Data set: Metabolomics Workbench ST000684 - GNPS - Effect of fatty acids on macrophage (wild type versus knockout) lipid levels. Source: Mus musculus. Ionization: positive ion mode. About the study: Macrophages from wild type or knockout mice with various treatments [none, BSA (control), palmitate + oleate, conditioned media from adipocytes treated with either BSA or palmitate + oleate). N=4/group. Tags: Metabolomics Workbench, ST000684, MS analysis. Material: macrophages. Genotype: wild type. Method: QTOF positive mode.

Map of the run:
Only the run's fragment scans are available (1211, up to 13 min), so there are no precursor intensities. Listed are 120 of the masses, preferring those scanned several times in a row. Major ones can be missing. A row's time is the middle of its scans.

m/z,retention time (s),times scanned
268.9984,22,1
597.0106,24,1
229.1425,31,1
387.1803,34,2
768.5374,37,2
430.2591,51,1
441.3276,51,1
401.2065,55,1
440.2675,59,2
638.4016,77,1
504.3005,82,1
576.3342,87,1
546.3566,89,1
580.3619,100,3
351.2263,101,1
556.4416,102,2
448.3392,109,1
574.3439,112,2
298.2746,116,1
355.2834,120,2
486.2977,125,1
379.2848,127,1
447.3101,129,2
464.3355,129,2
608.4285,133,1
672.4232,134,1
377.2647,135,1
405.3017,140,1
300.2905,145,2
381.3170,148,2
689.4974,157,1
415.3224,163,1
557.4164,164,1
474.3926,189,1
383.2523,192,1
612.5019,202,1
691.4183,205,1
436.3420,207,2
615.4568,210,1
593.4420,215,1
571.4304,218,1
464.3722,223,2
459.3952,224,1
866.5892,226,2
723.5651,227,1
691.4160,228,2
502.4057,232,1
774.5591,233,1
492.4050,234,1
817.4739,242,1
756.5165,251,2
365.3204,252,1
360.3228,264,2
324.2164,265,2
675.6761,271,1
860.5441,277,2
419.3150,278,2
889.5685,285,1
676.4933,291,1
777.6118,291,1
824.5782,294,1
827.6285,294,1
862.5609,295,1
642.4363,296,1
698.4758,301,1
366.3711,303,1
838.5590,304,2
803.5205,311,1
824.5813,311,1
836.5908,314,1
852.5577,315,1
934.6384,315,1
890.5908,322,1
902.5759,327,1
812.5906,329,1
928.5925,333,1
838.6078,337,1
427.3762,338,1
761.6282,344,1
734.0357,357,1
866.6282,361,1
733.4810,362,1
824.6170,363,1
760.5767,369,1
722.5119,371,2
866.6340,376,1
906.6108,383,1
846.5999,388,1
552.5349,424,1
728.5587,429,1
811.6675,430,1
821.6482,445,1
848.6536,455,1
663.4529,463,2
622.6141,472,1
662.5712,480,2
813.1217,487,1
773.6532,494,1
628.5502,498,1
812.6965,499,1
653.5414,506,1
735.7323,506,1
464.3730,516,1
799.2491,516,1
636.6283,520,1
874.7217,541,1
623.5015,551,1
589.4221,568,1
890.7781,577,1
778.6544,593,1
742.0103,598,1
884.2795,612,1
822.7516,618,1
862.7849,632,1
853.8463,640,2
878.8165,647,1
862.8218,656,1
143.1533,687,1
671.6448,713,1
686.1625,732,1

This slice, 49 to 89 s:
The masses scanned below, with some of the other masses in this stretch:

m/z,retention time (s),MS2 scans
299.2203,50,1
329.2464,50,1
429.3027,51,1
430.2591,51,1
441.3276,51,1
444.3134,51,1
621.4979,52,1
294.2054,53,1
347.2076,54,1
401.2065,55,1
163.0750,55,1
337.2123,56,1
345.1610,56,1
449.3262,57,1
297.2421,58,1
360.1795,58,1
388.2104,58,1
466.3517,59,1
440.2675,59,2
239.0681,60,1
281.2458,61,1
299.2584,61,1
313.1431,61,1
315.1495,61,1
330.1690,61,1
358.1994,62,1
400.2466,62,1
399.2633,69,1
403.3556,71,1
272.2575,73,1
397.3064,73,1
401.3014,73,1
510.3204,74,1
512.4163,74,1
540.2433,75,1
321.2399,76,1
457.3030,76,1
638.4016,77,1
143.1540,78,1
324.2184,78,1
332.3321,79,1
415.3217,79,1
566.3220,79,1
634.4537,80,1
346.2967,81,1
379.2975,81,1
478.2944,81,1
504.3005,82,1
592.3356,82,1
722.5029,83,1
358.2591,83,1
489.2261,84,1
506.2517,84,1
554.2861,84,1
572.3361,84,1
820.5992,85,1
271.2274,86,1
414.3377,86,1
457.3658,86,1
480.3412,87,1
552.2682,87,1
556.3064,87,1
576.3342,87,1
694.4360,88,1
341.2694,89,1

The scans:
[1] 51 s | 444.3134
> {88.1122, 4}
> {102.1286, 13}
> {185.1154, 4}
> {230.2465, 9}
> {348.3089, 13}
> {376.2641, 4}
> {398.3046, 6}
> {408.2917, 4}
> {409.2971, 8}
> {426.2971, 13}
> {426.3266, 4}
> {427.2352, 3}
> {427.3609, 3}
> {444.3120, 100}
Losses from the precursor: 2 H2O to 408.2917. Low-mass fragments fit 102.1286 C6H16N+, 88.1122 C5H14N+.

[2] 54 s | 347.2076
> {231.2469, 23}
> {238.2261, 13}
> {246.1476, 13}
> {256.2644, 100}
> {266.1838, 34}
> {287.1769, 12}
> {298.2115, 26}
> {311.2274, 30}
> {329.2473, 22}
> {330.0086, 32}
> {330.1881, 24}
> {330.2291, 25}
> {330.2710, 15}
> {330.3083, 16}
No confident match or formula.

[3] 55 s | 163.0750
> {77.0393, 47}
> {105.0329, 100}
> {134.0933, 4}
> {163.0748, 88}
The ion is C10H11O2+.
Assigned peaks: 163.0748 = precursor; 105.0329 = C7H5O+; 77.0393 = C6H5+
Structure candidates, most likely first: 32% Allyl benzoate, C=CCOC(=O)c1ccccc1 as [M+H]+; 7% Benzoylacetone, CC(=O)CC(=O)c1ccccc1 as [M+H]+; 4% cyclopropyl benzoate, O=C(OC1CC1)c1ccccc1 as [M+H]+; 3% 3-hydroxypropyl benzoate, O=C(OCCCO)c1ccccc1 as [M+H-H2O]+; 3% 2-hydroxypropyl benzoate, CC(O)COC(=O)c1ccccc1 as [M+H-H2O]+; 51% none of these

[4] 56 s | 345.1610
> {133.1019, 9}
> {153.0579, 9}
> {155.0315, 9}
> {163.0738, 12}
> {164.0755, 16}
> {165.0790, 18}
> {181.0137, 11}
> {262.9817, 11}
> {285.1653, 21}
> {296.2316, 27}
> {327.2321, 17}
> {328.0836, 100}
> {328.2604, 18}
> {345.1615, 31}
Ion formula probably C20H23O5+. What was isolated is the M+2 isotope of that ion.

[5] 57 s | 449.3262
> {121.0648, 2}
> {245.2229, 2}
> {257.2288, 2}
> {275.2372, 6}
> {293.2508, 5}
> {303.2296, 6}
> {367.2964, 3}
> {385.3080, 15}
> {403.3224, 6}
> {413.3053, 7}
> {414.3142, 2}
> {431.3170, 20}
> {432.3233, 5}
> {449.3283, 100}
The ion is C27H45O5+.
Assigned peaks: 449.3283 = precursor; 431.3170 = C27H43O4+; 413.3053 = C27H41O3+; 403.3224 = C26H43O3+; 385.3080 = C26H41O2+; 303.2296 = C20H31O2+; 275.2372 = C19H31O+; 121.0648 = C8H9O+

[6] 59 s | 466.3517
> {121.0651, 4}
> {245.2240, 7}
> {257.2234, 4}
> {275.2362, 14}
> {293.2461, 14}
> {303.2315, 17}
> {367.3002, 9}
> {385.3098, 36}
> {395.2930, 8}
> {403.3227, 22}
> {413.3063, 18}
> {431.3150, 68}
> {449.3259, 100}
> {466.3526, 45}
C27H48NO5+; most likely C27H44O5 as [M+NH4]+. No structure assigned.
Assigned peaks: 466.3526 = precursor; 449.3259 = C27H45O5+; 431.3150 = C27H43O4+; 413.3063 = C27H41O3+; 403.3227 = C26H43O3+; 395.2930 = C27H39O2+; 385.3098 = C26H41O2+; 367.3002 = C26H39O+; 303.2315 = C20H31O2+; 293.2461 = C19H33O2+; 275.2362 = C19H31O+; 121.0651 = C8H9O+

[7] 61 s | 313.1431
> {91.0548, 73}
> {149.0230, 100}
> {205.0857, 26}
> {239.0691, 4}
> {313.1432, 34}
Likely Benzyl butyl phthalate, CCCCOC(=O)c1ccccc1C(=O)OCc1ccccc1 or a close isomer (C19H20O4, [M+H]+). Likely class: Benzene and substituted derivatives.
Assigned peaks: 313.1432 = precursor; 239.0691 = C15H11O3+; 205.0857 = C12H13O3+; 149.0230 = C8H5O3+; 91.0548 = C7H7+
Structure candidates for C19H20O4 [M+H]+, most likely first: 45% Benzyl butyl phthalate, CCCCOC(=O)c1ccccc1C(=O)OCc1ccccc1; 55% none of these

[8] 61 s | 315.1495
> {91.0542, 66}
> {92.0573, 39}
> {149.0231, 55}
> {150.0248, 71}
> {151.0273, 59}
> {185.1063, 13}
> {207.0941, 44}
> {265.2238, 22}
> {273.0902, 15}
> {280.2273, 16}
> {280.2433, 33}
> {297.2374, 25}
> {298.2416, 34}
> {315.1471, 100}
Ion formula probably C19H21O4+. What was isolated is the M+2 isotope of that ion.

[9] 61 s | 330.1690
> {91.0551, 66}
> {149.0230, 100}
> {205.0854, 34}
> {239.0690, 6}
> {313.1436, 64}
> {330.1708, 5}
Benzyl butyl phthalate, CCCCOC(=O)c1ccccc1C(=O)OCc1ccccc1 or a close isomer (C19H20O4, [M+NH4]+). Likely class: Benzene and substituted derivatives.
Assigned peaks: 330.1708 = precursor; 313.1436 = C19H21O4+; 205.0854 = C12H13O3+; 149.0230 = C8H5O3+; 91.0551 = C7H7+

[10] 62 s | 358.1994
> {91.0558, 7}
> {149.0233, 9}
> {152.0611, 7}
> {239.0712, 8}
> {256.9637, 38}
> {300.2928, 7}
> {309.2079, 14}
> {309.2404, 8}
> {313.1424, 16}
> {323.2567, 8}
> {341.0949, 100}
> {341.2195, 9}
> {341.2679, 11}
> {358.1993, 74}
Losses from the precursor: C2H7N to 313.1424.

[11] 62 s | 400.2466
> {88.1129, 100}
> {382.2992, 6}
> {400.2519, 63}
Low-mass fragments fit 88.1129 C5H14N+. Tentative formulas, best first: C24H34NO4+ 0.25.

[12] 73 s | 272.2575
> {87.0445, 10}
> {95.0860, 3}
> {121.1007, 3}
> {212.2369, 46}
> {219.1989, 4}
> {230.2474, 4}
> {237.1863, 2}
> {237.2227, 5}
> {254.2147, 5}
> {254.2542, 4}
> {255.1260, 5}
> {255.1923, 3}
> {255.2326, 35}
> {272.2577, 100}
C16H34NO2+; most likely C16H33NO2 as [M+H]+. No structure assigned.
Assigned peaks: 272.2577 = precursor; 255.2326 = C16H31O2+; 230.2474 = C14H32NO+; 212.2369 = C14H30N+; 121.1007 = C9H13+; 95.0860 = C7H11+; 87.0445 = C4H7O2+
Structure candidates for C16H33NO2 [M+H]+, most likely first: 13% CCCCCCCCCCCCNCCOC(C)=O (in silico); 87% none of these

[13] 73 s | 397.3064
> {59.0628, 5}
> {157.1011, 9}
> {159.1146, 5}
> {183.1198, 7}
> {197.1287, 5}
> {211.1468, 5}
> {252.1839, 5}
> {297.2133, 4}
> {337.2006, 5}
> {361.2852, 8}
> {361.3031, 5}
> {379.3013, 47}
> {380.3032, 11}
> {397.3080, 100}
Ion formula probably C22H41N2O4+.

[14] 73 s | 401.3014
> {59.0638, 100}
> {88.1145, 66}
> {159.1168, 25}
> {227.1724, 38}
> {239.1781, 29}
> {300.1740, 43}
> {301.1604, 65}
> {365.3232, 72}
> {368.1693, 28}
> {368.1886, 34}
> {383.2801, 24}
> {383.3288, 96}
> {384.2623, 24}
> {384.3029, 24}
Losses from the precursor: HCl to 365.3232. Low-mass fragments fit 159.1168 C12H15+.

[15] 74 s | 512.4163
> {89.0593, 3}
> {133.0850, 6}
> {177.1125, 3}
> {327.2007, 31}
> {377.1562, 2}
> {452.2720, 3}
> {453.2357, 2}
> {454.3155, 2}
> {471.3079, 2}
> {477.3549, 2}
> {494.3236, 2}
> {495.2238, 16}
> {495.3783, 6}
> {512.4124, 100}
[M+NH4]+ of C26H54O8; a weak lead is Dodecylheptaglycol, CCCCCCCCCCCCOCCOCCOCCOCCOCCOCCOCCO or something close to it.
Assigned peaks: 512.4124 = precursor; 327.2007 = C14H31O8+; 177.1125 = C8H17O4+; 133.0850 = C6H13O3+; 89.0593 = C4H9O2+
Structure candidates for C26H54O8 [M+NH4]+, most likely first: 40% Dodecylheptaglycol, CCCCCCCCCCCCOCCOCCOCCOCCOCCOCCOCCO; 6% CCCCCCOCCOCCOCCOCCOCCOCCOCCOCCCCCC; 54% none of these

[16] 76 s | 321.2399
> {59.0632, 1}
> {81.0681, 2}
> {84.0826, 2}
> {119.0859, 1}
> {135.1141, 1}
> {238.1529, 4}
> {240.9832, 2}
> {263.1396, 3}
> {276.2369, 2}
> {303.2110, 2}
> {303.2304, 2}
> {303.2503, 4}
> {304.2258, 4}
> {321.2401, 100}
Losses from the precursor: H2O to 303.2304. Low-mass fragments fit 119.0859 C9H11+.

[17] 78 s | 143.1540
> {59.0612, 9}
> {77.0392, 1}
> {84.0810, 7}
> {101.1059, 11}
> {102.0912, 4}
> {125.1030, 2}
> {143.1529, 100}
C8H19N2+; most likely C8H18N2 as [M+H]+. No structure assigned.

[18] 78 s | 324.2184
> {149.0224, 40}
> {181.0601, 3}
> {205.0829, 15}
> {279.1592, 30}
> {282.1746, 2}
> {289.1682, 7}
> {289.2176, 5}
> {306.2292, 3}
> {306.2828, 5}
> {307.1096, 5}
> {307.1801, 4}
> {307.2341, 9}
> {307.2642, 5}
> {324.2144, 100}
Ion formula probably C18H30NO4+. A better scan would help confirm this.
Assigned peaks: 324.2144 = precursor; 279.1592 = C16H23O4+; 149.0224 = C8H5O3+

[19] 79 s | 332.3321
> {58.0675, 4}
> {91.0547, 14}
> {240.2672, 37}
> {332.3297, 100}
Benzyl-dimethyl-tetradecylammonium, CCCCCCCCCCCCCC[N+](C)(C)Cc1ccccc1 or a close isomer (C23H42N, [M]+). Likely class: Benzene and substituted derivatives.
Assigned peaks: 332.3297 = precursor; 240.2672 = C16H34N+; 91.0547 = C7H7+

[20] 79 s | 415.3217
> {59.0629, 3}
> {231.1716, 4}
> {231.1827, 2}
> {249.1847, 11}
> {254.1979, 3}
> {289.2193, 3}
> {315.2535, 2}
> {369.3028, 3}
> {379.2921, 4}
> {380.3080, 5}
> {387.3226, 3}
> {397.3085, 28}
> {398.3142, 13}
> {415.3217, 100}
C27H43O3+; most likely C27H42O3 as [M+H]+. No structure assigned. Likely class: Steroids and steroid derivatives.
Assigned peaks: 415.3217 = precursor; 397.3085 = C27H41O2+; 380.3080 = C27H40O+•; 249.1847 = C16H25O2+

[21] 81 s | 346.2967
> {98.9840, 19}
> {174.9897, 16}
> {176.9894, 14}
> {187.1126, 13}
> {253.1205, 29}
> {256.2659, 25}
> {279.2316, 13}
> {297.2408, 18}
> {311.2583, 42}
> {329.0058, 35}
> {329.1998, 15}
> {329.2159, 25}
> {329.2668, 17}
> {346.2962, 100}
The ion is C19H40NO4+. A better scan would help confirm this.

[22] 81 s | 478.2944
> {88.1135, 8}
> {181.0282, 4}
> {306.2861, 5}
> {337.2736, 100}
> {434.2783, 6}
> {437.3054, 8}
LPE 18:2, C23H44NO7P, [M+H]+; lysophosphatidylethanolamine by its class-specific fragments. Double-bond position and branching are not determined.
Assigned peaks: 337.2736 = C21H37O3+

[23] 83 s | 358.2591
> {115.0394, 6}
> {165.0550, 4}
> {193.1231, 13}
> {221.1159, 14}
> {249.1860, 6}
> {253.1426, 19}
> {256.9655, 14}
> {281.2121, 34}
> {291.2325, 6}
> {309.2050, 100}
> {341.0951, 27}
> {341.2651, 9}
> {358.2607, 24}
Ion formula probably C19H36NO5+.
Assigned peaks: 358.2607 = precursor; 309.2050 = C18H29O4+; 281.2121 = C17H29O3+; 249.1860 = C16H25O2+; 193.1231 = C12H17O2+; 165.0550 = C9H9O3+; 115.0394 = C5H7O3+

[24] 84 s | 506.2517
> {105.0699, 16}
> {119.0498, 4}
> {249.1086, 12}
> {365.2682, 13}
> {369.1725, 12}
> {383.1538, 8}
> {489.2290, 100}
Ion formula probably C30H36NO6+.
Assigned peaks: 489.2290 = C30H33O6+; 369.1725 = C25H23NO2+•; 119.0498 = C8H7O+; 105.0699 = C8H9+

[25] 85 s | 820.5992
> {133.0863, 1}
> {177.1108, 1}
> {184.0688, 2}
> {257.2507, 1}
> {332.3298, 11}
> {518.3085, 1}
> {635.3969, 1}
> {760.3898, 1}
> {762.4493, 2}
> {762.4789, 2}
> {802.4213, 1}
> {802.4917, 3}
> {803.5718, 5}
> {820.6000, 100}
Losses from the precursor: NH3 to 803.5718. Low-mass fragments fit 133.0863 C6H13O3+.

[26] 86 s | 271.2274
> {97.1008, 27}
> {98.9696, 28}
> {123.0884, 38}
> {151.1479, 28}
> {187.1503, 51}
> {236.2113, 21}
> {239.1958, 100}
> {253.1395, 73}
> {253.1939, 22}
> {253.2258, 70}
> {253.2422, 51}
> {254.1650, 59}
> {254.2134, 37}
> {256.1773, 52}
Low-mass fragments fit 151.1479 C11H19+, 97.1008 C7H13+.

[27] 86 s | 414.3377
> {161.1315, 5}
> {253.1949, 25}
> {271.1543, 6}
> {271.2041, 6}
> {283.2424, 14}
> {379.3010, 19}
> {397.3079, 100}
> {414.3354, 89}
The ion is C27H44NO2+.
Assigned peaks: 414.3354 = precursor; 397.3079 = C27H41O2+; 379.3010 = C27H39O+; 283.2424 = C21H31+; 271.2041 = C19H27O+; 253.1949 = C19H25+; 161.1315 = C12H17+

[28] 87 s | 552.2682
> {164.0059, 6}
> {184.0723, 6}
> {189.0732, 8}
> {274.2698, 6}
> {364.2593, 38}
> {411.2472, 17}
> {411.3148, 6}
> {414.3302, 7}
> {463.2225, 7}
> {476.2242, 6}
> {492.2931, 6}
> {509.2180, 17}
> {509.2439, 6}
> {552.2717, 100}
Ion formula probably C26H44NNaO8P+. This ion alone may not settle the call.

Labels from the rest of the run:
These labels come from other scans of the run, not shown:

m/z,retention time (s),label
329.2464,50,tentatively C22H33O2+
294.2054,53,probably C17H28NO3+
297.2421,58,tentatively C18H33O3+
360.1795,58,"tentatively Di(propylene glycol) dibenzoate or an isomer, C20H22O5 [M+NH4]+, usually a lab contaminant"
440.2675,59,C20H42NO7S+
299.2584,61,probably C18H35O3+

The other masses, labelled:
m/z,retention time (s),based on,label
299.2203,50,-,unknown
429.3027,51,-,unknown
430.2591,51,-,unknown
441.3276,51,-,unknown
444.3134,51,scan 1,unknown
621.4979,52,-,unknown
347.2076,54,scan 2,unknown
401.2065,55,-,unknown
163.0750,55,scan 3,C10H11O2+
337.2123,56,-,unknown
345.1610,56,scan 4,perhaps an isotope peak of C20H23O5+
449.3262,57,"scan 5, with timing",probably [M+H]+ of the molecule that gives 466.3517 (C27H44O5)
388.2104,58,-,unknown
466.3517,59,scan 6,probably C27H44O5 [M+NH4]+
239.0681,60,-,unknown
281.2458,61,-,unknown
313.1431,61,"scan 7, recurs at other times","likely Benzyl butyl phthalate or an isomer, C19H20O4 [M+H]+, usually a lab contaminant (perhaps background, or a peak's tail)"
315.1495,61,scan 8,perhaps an isotope peak of C19H21O4+
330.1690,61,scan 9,"Benzyl butyl phthalate or an isomer, C19H20O4 [M+NH4]+, usually a lab contaminant"
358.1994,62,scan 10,unknown
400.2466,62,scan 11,unknown
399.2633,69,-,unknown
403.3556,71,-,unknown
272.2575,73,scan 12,probably C16H33NO2 [M+H]+
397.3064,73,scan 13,tentatively C22H41N2O4+
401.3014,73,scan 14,unknown
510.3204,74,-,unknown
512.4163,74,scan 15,"tentatively Dodecylheptaglycol or an isomer, C26H54O8 [M+NH4]+, usually a lab contaminant"
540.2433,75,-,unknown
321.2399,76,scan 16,unknown
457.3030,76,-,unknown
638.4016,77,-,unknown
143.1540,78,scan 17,probably C8H18N2 [M+H]+
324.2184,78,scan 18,tentatively C18H30NO4+
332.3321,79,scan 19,"Benzyl-dimethyl-tetradecylammonium or an isomer, C23H42N [M]+, usually a lab contaminant"
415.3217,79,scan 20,probably C27H42O3 [M+H]+
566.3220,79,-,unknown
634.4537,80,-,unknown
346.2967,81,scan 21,probably C19H40NO4+
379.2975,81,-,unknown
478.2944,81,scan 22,"LPE 18:2, C23H44NO7P [M+H]+"
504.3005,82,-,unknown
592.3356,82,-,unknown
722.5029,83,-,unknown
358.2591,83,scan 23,tentatively C19H36NO5+
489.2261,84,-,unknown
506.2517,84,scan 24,tentatively C30H36NO6+
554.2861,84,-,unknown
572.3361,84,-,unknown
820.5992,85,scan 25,unknown
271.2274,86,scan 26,unknown
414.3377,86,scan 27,C27H44NO2+
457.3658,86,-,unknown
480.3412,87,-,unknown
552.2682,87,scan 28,tentatively C26H44NNaO8P+
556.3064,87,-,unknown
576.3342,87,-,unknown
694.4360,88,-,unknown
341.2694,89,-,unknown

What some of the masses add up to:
- At 59 s, 2 masses probably come from one molecule, C27H44O5: 466.3517 [M+NH4]+ and 449.3262 [M+H]+.